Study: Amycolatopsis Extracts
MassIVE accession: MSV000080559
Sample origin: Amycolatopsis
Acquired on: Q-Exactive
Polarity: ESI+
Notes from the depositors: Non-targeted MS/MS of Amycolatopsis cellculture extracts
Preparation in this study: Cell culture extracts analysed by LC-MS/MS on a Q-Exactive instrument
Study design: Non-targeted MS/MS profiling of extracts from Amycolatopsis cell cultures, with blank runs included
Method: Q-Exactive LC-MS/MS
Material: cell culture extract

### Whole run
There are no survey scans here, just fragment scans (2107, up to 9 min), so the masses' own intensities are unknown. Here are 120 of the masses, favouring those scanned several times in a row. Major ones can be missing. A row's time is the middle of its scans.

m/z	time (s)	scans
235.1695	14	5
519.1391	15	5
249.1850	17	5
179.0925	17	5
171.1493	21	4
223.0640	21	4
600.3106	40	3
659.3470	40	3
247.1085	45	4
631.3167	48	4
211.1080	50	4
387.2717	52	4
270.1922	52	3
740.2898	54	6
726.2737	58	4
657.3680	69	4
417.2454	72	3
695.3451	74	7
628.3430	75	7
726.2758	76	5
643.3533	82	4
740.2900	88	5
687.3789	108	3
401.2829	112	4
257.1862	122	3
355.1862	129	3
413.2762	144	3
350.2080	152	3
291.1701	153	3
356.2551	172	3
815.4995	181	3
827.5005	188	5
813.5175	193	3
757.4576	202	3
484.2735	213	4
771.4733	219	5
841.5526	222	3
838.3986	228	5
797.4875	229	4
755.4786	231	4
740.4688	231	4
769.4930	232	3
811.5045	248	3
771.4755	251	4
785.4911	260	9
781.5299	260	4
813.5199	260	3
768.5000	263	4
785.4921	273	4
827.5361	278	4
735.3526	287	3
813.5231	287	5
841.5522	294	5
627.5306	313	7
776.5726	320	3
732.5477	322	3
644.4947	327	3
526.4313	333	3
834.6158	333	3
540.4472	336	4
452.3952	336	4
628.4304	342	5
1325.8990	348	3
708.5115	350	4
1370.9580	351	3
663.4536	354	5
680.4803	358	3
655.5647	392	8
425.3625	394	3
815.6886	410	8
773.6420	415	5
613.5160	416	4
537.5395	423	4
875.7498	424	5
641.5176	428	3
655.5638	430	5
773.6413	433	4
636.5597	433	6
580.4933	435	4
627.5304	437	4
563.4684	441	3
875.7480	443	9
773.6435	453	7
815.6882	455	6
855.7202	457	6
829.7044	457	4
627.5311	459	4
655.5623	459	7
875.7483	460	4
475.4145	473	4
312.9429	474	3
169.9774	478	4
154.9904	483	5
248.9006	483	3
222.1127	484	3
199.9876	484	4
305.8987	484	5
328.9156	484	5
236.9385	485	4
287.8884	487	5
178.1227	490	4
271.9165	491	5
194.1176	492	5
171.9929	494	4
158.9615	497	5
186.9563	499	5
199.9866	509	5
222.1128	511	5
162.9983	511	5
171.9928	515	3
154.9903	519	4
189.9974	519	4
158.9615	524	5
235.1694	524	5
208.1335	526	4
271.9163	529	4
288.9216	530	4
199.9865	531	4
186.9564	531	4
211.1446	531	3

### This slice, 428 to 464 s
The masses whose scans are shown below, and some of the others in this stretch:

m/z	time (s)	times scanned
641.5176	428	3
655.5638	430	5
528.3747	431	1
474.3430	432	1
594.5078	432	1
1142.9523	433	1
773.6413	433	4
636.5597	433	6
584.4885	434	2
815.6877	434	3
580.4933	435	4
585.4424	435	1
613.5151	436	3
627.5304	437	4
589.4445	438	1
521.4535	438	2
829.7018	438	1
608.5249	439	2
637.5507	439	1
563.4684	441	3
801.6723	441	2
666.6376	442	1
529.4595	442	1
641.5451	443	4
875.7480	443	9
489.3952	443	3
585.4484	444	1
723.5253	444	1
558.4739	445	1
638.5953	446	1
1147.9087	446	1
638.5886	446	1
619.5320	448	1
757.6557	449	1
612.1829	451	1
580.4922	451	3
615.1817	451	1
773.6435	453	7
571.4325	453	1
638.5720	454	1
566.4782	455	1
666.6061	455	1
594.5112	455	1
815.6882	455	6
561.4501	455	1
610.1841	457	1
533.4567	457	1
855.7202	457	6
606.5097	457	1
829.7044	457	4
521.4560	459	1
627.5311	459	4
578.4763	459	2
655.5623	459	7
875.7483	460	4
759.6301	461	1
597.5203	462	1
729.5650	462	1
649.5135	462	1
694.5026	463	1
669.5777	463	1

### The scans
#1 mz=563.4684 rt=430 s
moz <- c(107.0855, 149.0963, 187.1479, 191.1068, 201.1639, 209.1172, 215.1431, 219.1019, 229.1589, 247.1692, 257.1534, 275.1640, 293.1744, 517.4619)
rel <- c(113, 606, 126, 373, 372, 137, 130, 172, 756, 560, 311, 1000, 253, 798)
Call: Ion formula C35H63O5+; adduct and structure open. Confidence 0.93.
Peak assignments:
- 107.0855: C8H11+
- 149.0963: C10H13O+
- 187.1479: C14H19+
- 191.1068: C12H15O2+
- 201.1639: C15H21+
- 209.1172: C12H17O3+
- 215.1431: C15H19O+
- 219.1019: C13H15O3+
- 229.1589: C16H21O+
- 247.1692: C16H23O2+
- 257.1534: C17H21O2+
- 275.1640: C17H23O3+
- 293.1744: C17H25O4+
- 517.4619: C34H61O3+ loss of CH2O2

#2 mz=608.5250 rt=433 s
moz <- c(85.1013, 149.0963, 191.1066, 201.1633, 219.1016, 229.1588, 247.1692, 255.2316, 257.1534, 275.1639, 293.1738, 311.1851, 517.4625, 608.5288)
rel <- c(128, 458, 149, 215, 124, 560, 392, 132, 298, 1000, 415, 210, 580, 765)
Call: Ion C37H70NO5+, likely [M+NH4]+ of C37H66O5; structure open. Confidence 0.81.
Peak assignments:
- 85.1013: C6H13+
- 149.0963: C10H13O+
- 191.1066: C12H15O2+
- 201.1633: C15H21+
- 219.1016: C13H15O3+
- 229.1588: C16H21O+
- 247.1692: C16H23O2+
- 255.2316: C16H31O2+
- 257.1534: C17H21O2+
- 275.1639: C17H23O3+
- 293.1738: C17H25O4+
- 311.1851: C17H27O5+
- 517.4625: C34H61O3+ loss of C3H9NO2
- 608.5288: precursor

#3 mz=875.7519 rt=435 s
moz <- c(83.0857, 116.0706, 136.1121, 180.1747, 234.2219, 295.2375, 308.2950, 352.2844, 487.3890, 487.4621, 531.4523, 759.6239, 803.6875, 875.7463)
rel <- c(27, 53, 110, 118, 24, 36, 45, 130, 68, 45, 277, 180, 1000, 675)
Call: Fragments with one fitting formula: 136.1121 C9H14N+, 116.0706 C5H10NO2+.

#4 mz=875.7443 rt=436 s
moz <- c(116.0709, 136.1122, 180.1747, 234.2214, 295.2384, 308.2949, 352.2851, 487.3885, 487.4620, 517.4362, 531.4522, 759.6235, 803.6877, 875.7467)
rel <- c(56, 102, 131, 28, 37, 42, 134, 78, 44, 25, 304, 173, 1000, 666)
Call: Fragments with one fitting formula: 136.1122 C9H14N+, 116.0709 C5H10NO2+.

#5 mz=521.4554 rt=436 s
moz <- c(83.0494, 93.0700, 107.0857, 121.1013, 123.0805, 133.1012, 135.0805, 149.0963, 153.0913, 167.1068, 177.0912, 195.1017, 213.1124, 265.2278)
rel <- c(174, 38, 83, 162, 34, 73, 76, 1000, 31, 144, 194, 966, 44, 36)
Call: Ion formula probably C33H61O4+. Confidence 0.65.
Peak assignments:
- 83.0494: C5H7O+
- 107.0857: C8H11+
- 121.1013: C9H13+
- 133.1012: C10H13+
- 135.0805: C9H11O+
- 149.0963: C10H13O+
- 167.1068: C10H15O2+
- 177.0912: C11H13O2+
- 195.1017: C11H15O3+
- 213.1124: C11H17O4+

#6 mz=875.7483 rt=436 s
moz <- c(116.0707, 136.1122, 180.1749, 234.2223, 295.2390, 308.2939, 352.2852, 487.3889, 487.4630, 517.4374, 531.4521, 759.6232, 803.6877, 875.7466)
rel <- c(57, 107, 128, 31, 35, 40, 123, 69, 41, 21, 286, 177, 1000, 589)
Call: Fragments with one fitting formula: 136.1122 C9H14N+, 116.0707 C5H10NO2+.

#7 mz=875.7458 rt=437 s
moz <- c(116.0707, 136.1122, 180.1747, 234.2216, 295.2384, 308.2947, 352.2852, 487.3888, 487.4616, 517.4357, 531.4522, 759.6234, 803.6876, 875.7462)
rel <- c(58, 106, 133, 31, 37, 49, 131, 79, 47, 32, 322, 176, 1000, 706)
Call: Fragments with one fitting formula: 136.1122 C9H14N+, 116.0707 C5H10NO2+.

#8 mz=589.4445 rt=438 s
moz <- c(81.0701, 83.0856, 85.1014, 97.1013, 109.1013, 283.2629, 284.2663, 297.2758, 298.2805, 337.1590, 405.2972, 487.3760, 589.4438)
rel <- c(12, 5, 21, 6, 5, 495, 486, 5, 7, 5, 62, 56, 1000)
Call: Ion C34H62NaO6+, likely [M+Na]+ of C34H62O6; structure open. Another ion of the same compound would help confirm this. Confidence 0.77.
Peak assignments:
- 85.1014: C6H13+
- 283.2629: C18H35O2+
- 405.2972: C23H42NaO4+
- 589.4438: precursor

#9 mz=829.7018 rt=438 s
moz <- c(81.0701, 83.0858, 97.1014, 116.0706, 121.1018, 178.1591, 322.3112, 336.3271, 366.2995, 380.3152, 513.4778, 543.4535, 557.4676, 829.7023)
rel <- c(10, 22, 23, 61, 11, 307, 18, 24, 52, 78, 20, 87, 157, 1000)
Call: Fragments with one fitting formula: 116.0706 C5H10NO2+, 97.1014 C7H13+, 83.0858 C6H11+.

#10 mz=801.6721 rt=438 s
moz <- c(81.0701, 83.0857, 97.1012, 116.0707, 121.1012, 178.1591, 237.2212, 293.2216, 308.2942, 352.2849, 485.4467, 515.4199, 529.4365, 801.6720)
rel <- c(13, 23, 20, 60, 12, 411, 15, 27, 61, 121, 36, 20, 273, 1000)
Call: Fragments with one fitting formula: 116.0707 C5H10NO2+, 83.0857 C6H11+.

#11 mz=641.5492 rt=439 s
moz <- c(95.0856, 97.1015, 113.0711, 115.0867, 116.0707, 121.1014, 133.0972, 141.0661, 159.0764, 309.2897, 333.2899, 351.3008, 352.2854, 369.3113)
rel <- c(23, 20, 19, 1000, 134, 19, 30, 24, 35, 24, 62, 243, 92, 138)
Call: Ion C37H73N2O6+, likely [M+H]+ of C37H72N2O6; structure open. Confidence 0.96.
Chance of each structure for C37H72N2O6 [M+H]+:
- 0.12 CCCCCCCCCCCCCC(O)CC(=O)OC(CCCCCCCCCCCCC)CC(=O)NC(CCCN)C(=O)O (in silico)
- 0.05 CC(C)CCCCCCCCCCC(O)CC(=O)OC(CCCCCCCCCCC(C)C)CC(=O)NC(CCCN)C(=O)O (in silico)
- 0.83 not listed
Peak assignments:
- 115.0867: C5H11N2O+
- 116.0707: C5H10NO2+
- 333.2899: C21H37N2O+
- 351.3008: C21H39N2O2+
- 352.2854: C21H38NO3+
- 369.3113: C21H41N2O3+

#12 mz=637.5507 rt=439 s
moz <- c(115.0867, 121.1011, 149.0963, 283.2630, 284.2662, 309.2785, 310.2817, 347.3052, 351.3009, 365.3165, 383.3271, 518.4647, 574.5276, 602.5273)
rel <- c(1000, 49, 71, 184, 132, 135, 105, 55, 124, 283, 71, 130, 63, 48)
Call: Ion formula C38H73N2O5+; adduct and structure open. Another ion of the same compound would help confirm this. Confidence 0.90.
Peak assignments:
- 115.0867: C5H11N2O+
- 121.1011: C9H13+
- 149.0963: C10H13O+
- 283.2630: C18H35O2+
- 309.2785: C20H37O2+
- 347.3052: C22H39N2O+
- 351.3009: C21H39N2O2+
- 365.3165: C22H41N2O2+
- 383.3271: C22H43N2O3+

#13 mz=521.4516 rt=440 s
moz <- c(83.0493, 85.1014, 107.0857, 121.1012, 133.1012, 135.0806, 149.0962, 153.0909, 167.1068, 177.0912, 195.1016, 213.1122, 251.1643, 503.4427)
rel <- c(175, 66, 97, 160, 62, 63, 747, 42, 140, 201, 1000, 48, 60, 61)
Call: Candidate ion formulas, none certain: C28H61N2O6+ 0.39. Fragments with one fitting formula: 133.1012 C10H13+, 121.1012 C9H13+, 107.0857 C8H11+, 85.1014 C6H13+.

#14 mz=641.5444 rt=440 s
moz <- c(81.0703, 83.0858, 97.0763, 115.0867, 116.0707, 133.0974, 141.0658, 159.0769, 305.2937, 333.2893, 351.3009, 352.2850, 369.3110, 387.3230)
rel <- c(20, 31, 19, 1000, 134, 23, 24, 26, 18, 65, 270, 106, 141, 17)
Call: Ion C37H73N2O6+, likely [M+H]+ of C37H72N2O6; structure open. Confidence 0.96. Class: Carboxylic acids and derivatives.
Chance of each structure for C37H72N2O6 [M+H]+:
- 0.12 CCCCCCCCCCCCCC(O)CC(=O)OC(CCCCCCCCCCCCC)CC(=O)NC(CCCN)C(=O)O (in silico)
- 0.05 CC(C)CCCCCCCCCCC(O)CC(=O)OC(CCCCCCCCCCC(C)C)CC(=O)NC(CCCN)C(=O)O (in silico)
- 0.83 not listed
Peak assignments:
- 115.0867: C5H11N2O+
- 116.0707: C5H10NO2+
- 333.2893: C21H37N2O+
- 351.3009: C21H39N2O2+
- 352.2850: C21H38NO3+
- 369.3110: C21H41N2O3+

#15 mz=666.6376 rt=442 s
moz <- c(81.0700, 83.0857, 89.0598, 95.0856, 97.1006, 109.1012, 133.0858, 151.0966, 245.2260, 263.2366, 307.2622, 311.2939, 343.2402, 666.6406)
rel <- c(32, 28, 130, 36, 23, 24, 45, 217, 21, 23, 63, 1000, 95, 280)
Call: Ion formula probably C42H84NO4+.
Peak assignments:
- 151.0966: C6H15O4+
- 307.2622: C20H35O2+
- 311.2939: C20H39O2+
- 666.6406: precursor

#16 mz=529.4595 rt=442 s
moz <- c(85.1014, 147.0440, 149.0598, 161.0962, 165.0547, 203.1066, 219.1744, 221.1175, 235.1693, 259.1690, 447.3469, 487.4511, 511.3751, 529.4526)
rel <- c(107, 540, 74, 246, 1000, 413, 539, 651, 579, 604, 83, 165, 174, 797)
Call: Losses from the precursor: C2H2O to 487.4511. Fragments with one fitting formula: 85.1014 C6H13+.

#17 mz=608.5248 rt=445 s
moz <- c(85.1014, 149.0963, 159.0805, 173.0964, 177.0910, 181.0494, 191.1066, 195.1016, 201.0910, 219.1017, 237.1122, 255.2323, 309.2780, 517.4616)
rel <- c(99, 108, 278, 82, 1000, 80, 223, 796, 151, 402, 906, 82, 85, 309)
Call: Ion C37H70NO5+, likely [M+NH4]+ of C37H66O5; structure open. Confidence 0.93.
Peak assignments:
- 85.1014: C6H13+
- 149.0963: C10H13O+
- 159.0805: C11H11O+
- 173.0964: C12H13O+
- 177.0910: C11H13O2+
- 181.0494: C9H9O4+
- 191.1066: C12H15O2+
- 195.1016: C11H15O3+
- 201.0910: C13H13O2+
- 219.1017: C13H15O3+
- 237.1122: C13H17O4+
- 255.2323: C16H31O2+
- 309.2780: C20H37O2+
- 517.4616: C34H61O3+ loss of C3H9NO2

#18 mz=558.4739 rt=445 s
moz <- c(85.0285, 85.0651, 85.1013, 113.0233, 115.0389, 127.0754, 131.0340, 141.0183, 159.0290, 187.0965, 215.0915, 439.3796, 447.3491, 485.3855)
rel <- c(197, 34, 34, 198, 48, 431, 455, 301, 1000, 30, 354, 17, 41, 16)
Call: Ion C32H64NO6+, likely [M+NH4]+ of C32H60O6; structure open. Confidence 0.99. Class: Fatty Acyls.
Peak assignments:
- 85.0285: C4H5O2+
- 113.0233: C5H5O3+
- 115.0389: C5H7O3+
- 127.0754: C7H11O2+
- 131.0340: C5H7O4+
- 141.0183: C6H5O4+
- 159.0290: C6H7O5+
- 215.0915: C10H15O5+

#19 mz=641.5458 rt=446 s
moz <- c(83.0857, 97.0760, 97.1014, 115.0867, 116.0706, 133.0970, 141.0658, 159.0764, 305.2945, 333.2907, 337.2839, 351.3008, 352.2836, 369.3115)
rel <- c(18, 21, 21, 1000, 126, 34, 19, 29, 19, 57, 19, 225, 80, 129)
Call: Ion C37H73N2O6+, likely [M+H]+ of C37H72N2O6; structure open. Confidence 0.96. Class: Carboxylic acids and derivatives.
Chance of each structure for C37H72N2O6 [M+H]+:
- 0.12 CCCCCCCCCCCCCC(O)CC(=O)OC(CCCCCCCCCCCCC)CC(=O)NC(CCCN)C(=O)O (in silico)
- 0.05 CC(C)CCCCCCCCCCC(O)CC(=O)OC(CCCCCCCCCCC(C)C)CC(=O)NC(CCCN)C(=O)O (in silico)
- 0.83 not listed
Peak assignments:
- 115.0867: C5H11N2O+
- 116.0706: C5H10NO2+
- 333.2907: C21H37N2O+
- 351.3008: C21H39N2O2+
- 352.2836: C21H38NO3+
- 369.3115: C21H41N2O3+

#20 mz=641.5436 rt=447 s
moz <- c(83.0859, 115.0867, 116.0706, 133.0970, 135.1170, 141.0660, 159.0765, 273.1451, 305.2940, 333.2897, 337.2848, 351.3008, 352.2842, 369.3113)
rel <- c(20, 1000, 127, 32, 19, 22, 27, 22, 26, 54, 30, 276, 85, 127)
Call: Ion C37H73N2O6+, likely [M+H]+ of C37H72N2O6; structure open. Confidence 0.96. Class: Carboxylic acids and derivatives.
Chance of each structure for C37H72N2O6 [M+H]+:
- 0.12 CCCCCCCCCCCCCC(O)CC(=O)OC(CCCCCCCCCCCCC)CC(=O)NC(CCCN)C(=O)O (in silico)
- 0.05 CC(C)CCCCCCCCCCC(O)CC(=O)OC(CCCCCCCCCCC(C)C)CC(=O)NC(CCCN)C(=O)O (in silico)
- 0.83 not listed
Peak assignments:
- 115.0867: C5H11N2O+
- 116.0706: C5H10NO2+
- 333.2897: C21H37N2O+
- 351.3008: C21H39N2O2+
- 352.2842: C21H38NO3+
- 369.3113: C21H41N2O3+

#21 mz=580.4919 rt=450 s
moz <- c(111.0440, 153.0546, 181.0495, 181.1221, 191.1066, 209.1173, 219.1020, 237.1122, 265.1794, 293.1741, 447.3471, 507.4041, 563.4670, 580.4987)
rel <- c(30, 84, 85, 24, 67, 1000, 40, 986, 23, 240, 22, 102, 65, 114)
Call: Ion C35H66NO5+, likely [M+NH4]+ of C35H62O5; structure open. Confidence 0.86.
Peak assignments:
- 153.0546: C8H9O3+
- 181.0495: C9H9O4+
- 191.1066: C12H15O2+
- 209.1173: C12H17O3+
- 219.1020: C13H15O3+
- 237.1122: C13H17O4+
- 293.1741: C17H25O4+
- 507.4041: C31H55O5+ loss of C4H11N
- 563.4670: C35H63O5+ loss of NH3
- 580.4987: precursor

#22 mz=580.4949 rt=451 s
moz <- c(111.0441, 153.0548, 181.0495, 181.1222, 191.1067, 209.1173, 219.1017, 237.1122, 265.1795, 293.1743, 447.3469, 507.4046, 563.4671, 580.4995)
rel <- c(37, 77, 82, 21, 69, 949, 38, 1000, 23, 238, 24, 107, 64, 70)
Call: Ion C35H66NO5+, likely [M+NH4]+ of C35H62O5; structure open. Confidence 0.86.
Peak assignments:
- 153.0548: C8H9O3+
- 181.0495: C9H9O4+
- 191.1067: C12H15O2+
- 209.1173: C12H17O3+
- 237.1122: C13H17O4+
- 293.1743: C17H25O4+
- 507.4046: C31H55O5+ loss of C4H11N
- 563.4671: C35H63O5+ loss of NH3
- 580.4995: precursor

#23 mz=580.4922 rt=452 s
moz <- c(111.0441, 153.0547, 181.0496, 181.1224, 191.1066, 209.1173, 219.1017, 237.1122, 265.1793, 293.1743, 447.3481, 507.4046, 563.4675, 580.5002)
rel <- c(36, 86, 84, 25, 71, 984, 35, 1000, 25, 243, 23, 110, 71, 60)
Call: Ion C35H66NO5+, likely [M+NH4]+ of C35H62O5; structure open. Confidence 0.86.
Peak assignments:
- 153.0547: C8H9O3+
- 181.0496: C9H9O4+
- 191.1066: C12H15O2+
- 209.1173: C12H17O3+
- 237.1122: C13H17O4+
- 293.1743: C17H25O4+
- 507.4046: C31H55O5+ loss of C4H11N
- 563.4675: C35H63O5+ loss of NH3
- 580.5002: precursor

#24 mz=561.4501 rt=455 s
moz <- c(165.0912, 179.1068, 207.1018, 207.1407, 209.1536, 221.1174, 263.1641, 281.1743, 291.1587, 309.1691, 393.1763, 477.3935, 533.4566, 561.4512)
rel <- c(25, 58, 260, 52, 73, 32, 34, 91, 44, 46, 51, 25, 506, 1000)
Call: Ion formula probably C33H62NaO5+.
Peak assignments:
- 165.0912: C10H13O2+
- 179.1068: C11H15O2+
- 207.1018: C12H15O3+
- 209.1536: C13H21O2+
- 221.1174: C13H17O3+
- 263.1641: C16H23O3+
- 281.1743: C16H25O4+
- 309.1691: C15H26NaO5+
- 533.4566: C32H62NaO4+ loss of CO
- 561.4512: precursor

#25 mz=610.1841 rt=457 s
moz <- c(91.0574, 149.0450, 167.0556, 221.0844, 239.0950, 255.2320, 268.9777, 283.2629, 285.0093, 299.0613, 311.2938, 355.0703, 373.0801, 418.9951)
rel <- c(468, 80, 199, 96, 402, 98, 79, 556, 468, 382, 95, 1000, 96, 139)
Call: Reads as siloxane background ion. Confidence 0.95.

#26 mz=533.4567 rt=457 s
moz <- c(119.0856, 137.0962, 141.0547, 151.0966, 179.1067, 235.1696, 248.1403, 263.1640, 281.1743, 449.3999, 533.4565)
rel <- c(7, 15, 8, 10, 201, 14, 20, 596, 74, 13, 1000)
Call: Ion formula probably C34H61O4+. Confidence 0.53.
Peak assignments:
- 179.1067: C11H15O2+
- 263.1640: C16H23O3+
- 281.1743: C16H25O4+
- 533.4565: precursor

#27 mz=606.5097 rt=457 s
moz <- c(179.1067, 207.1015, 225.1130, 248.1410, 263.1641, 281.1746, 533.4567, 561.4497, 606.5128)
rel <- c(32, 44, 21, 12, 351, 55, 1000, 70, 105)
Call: Ion formula probably C37H68NO5+. Confidence 0.80.
Peak assignments:
- 207.1015: C12H15O3+
- 263.1641: C16H23O3+
- 281.1746: C16H25O4+
- 533.4567: C34H61O4+ loss of C3H7NO
- 561.4497: C35H61O5+ loss of C2H7N
- 606.5128: precursor

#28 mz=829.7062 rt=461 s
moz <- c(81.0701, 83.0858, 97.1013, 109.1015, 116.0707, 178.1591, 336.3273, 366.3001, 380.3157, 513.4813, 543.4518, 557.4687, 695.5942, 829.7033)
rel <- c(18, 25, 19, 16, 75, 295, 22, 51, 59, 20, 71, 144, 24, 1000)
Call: Fragments with one fitting formula: 116.0707 C5H10NO2+, 109.1015 C8H13+, 97.1013 C7H13+, 83.0858 C6H11+, 81.0701 C6H9+.

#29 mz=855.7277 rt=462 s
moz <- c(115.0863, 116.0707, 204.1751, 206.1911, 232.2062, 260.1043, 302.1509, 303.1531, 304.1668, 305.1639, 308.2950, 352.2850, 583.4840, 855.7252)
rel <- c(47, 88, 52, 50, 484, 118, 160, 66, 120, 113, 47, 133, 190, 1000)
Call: Fragments with one fitting formula: 116.0707 C5H10NO2+, 115.0863 C5H11N2O+.

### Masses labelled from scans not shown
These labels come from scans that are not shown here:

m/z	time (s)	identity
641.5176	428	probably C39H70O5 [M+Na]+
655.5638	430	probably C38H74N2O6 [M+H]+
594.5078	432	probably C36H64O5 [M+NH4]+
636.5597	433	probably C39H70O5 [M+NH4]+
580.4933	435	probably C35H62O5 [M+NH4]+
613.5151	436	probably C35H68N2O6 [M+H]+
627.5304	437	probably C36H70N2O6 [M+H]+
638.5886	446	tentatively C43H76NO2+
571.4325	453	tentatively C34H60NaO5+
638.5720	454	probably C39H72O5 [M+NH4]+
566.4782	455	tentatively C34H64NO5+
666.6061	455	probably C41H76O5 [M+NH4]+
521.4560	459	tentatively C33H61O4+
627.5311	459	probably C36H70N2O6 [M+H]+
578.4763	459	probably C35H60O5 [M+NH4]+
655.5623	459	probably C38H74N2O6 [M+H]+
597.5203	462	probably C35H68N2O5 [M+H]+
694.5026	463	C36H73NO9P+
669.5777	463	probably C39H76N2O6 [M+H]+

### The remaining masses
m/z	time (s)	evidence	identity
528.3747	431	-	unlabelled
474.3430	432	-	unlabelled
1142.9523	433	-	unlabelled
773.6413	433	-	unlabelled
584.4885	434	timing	probably [M+NH4]+ of the molecule that gives 589.4445 (C34H62O6)
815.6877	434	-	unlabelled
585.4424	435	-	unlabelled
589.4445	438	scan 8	probably C34H62O6 [M+Na]+
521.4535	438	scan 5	tentatively C33H61O4+
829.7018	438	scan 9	unlabelled
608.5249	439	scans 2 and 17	probably C37H66O5 [M+NH4]+
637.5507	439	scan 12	probably C38H73N2O5+
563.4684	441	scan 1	C35H63O5+
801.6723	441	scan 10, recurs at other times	unlabelled (perhaps background, or a peak's tail)
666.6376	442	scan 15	tentatively C42H84NO4+
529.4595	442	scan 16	unlabelled
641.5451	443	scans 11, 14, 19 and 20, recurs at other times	probably C37H72N2O6 [M+H]+ (perhaps background, or a peak's tail)
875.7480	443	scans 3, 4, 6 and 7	unlabelled
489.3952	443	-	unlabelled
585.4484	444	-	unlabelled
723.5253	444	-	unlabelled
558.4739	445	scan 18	probably C32H60O6 [M+NH4]+
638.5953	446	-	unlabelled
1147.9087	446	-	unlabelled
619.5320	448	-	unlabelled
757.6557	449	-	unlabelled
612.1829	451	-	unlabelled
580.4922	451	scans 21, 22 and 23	probably C35H62O5 [M+NH4]+
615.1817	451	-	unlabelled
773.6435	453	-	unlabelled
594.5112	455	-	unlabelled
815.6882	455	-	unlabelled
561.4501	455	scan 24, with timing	tentatively C33H62NaO5+, though it may just be [M+H]+ of the molecule that gives 578.4763 (C35H60O5)
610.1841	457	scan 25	probably a siloxane background ion
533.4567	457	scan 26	tentatively C34H61O4+
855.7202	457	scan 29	unlabelled
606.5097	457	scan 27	tentatively C37H68NO5+
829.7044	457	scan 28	unlabelled
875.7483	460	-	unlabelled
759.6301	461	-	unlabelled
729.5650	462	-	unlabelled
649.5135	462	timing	probably [M+Na]+ of the molecule that gives 627.5311 (C36H70N2O6)

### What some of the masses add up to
- At 438 s, 2 masses probably come from one molecule, C34H62O6: 589.4445 [M+Na]+ and 584.4885 [M+NH4]+.
- At 459 s, 2 masses probably come from one molecule, C36H70N2O6: 627.5311 [M+H]+ and 649.5135 [M+Na]+.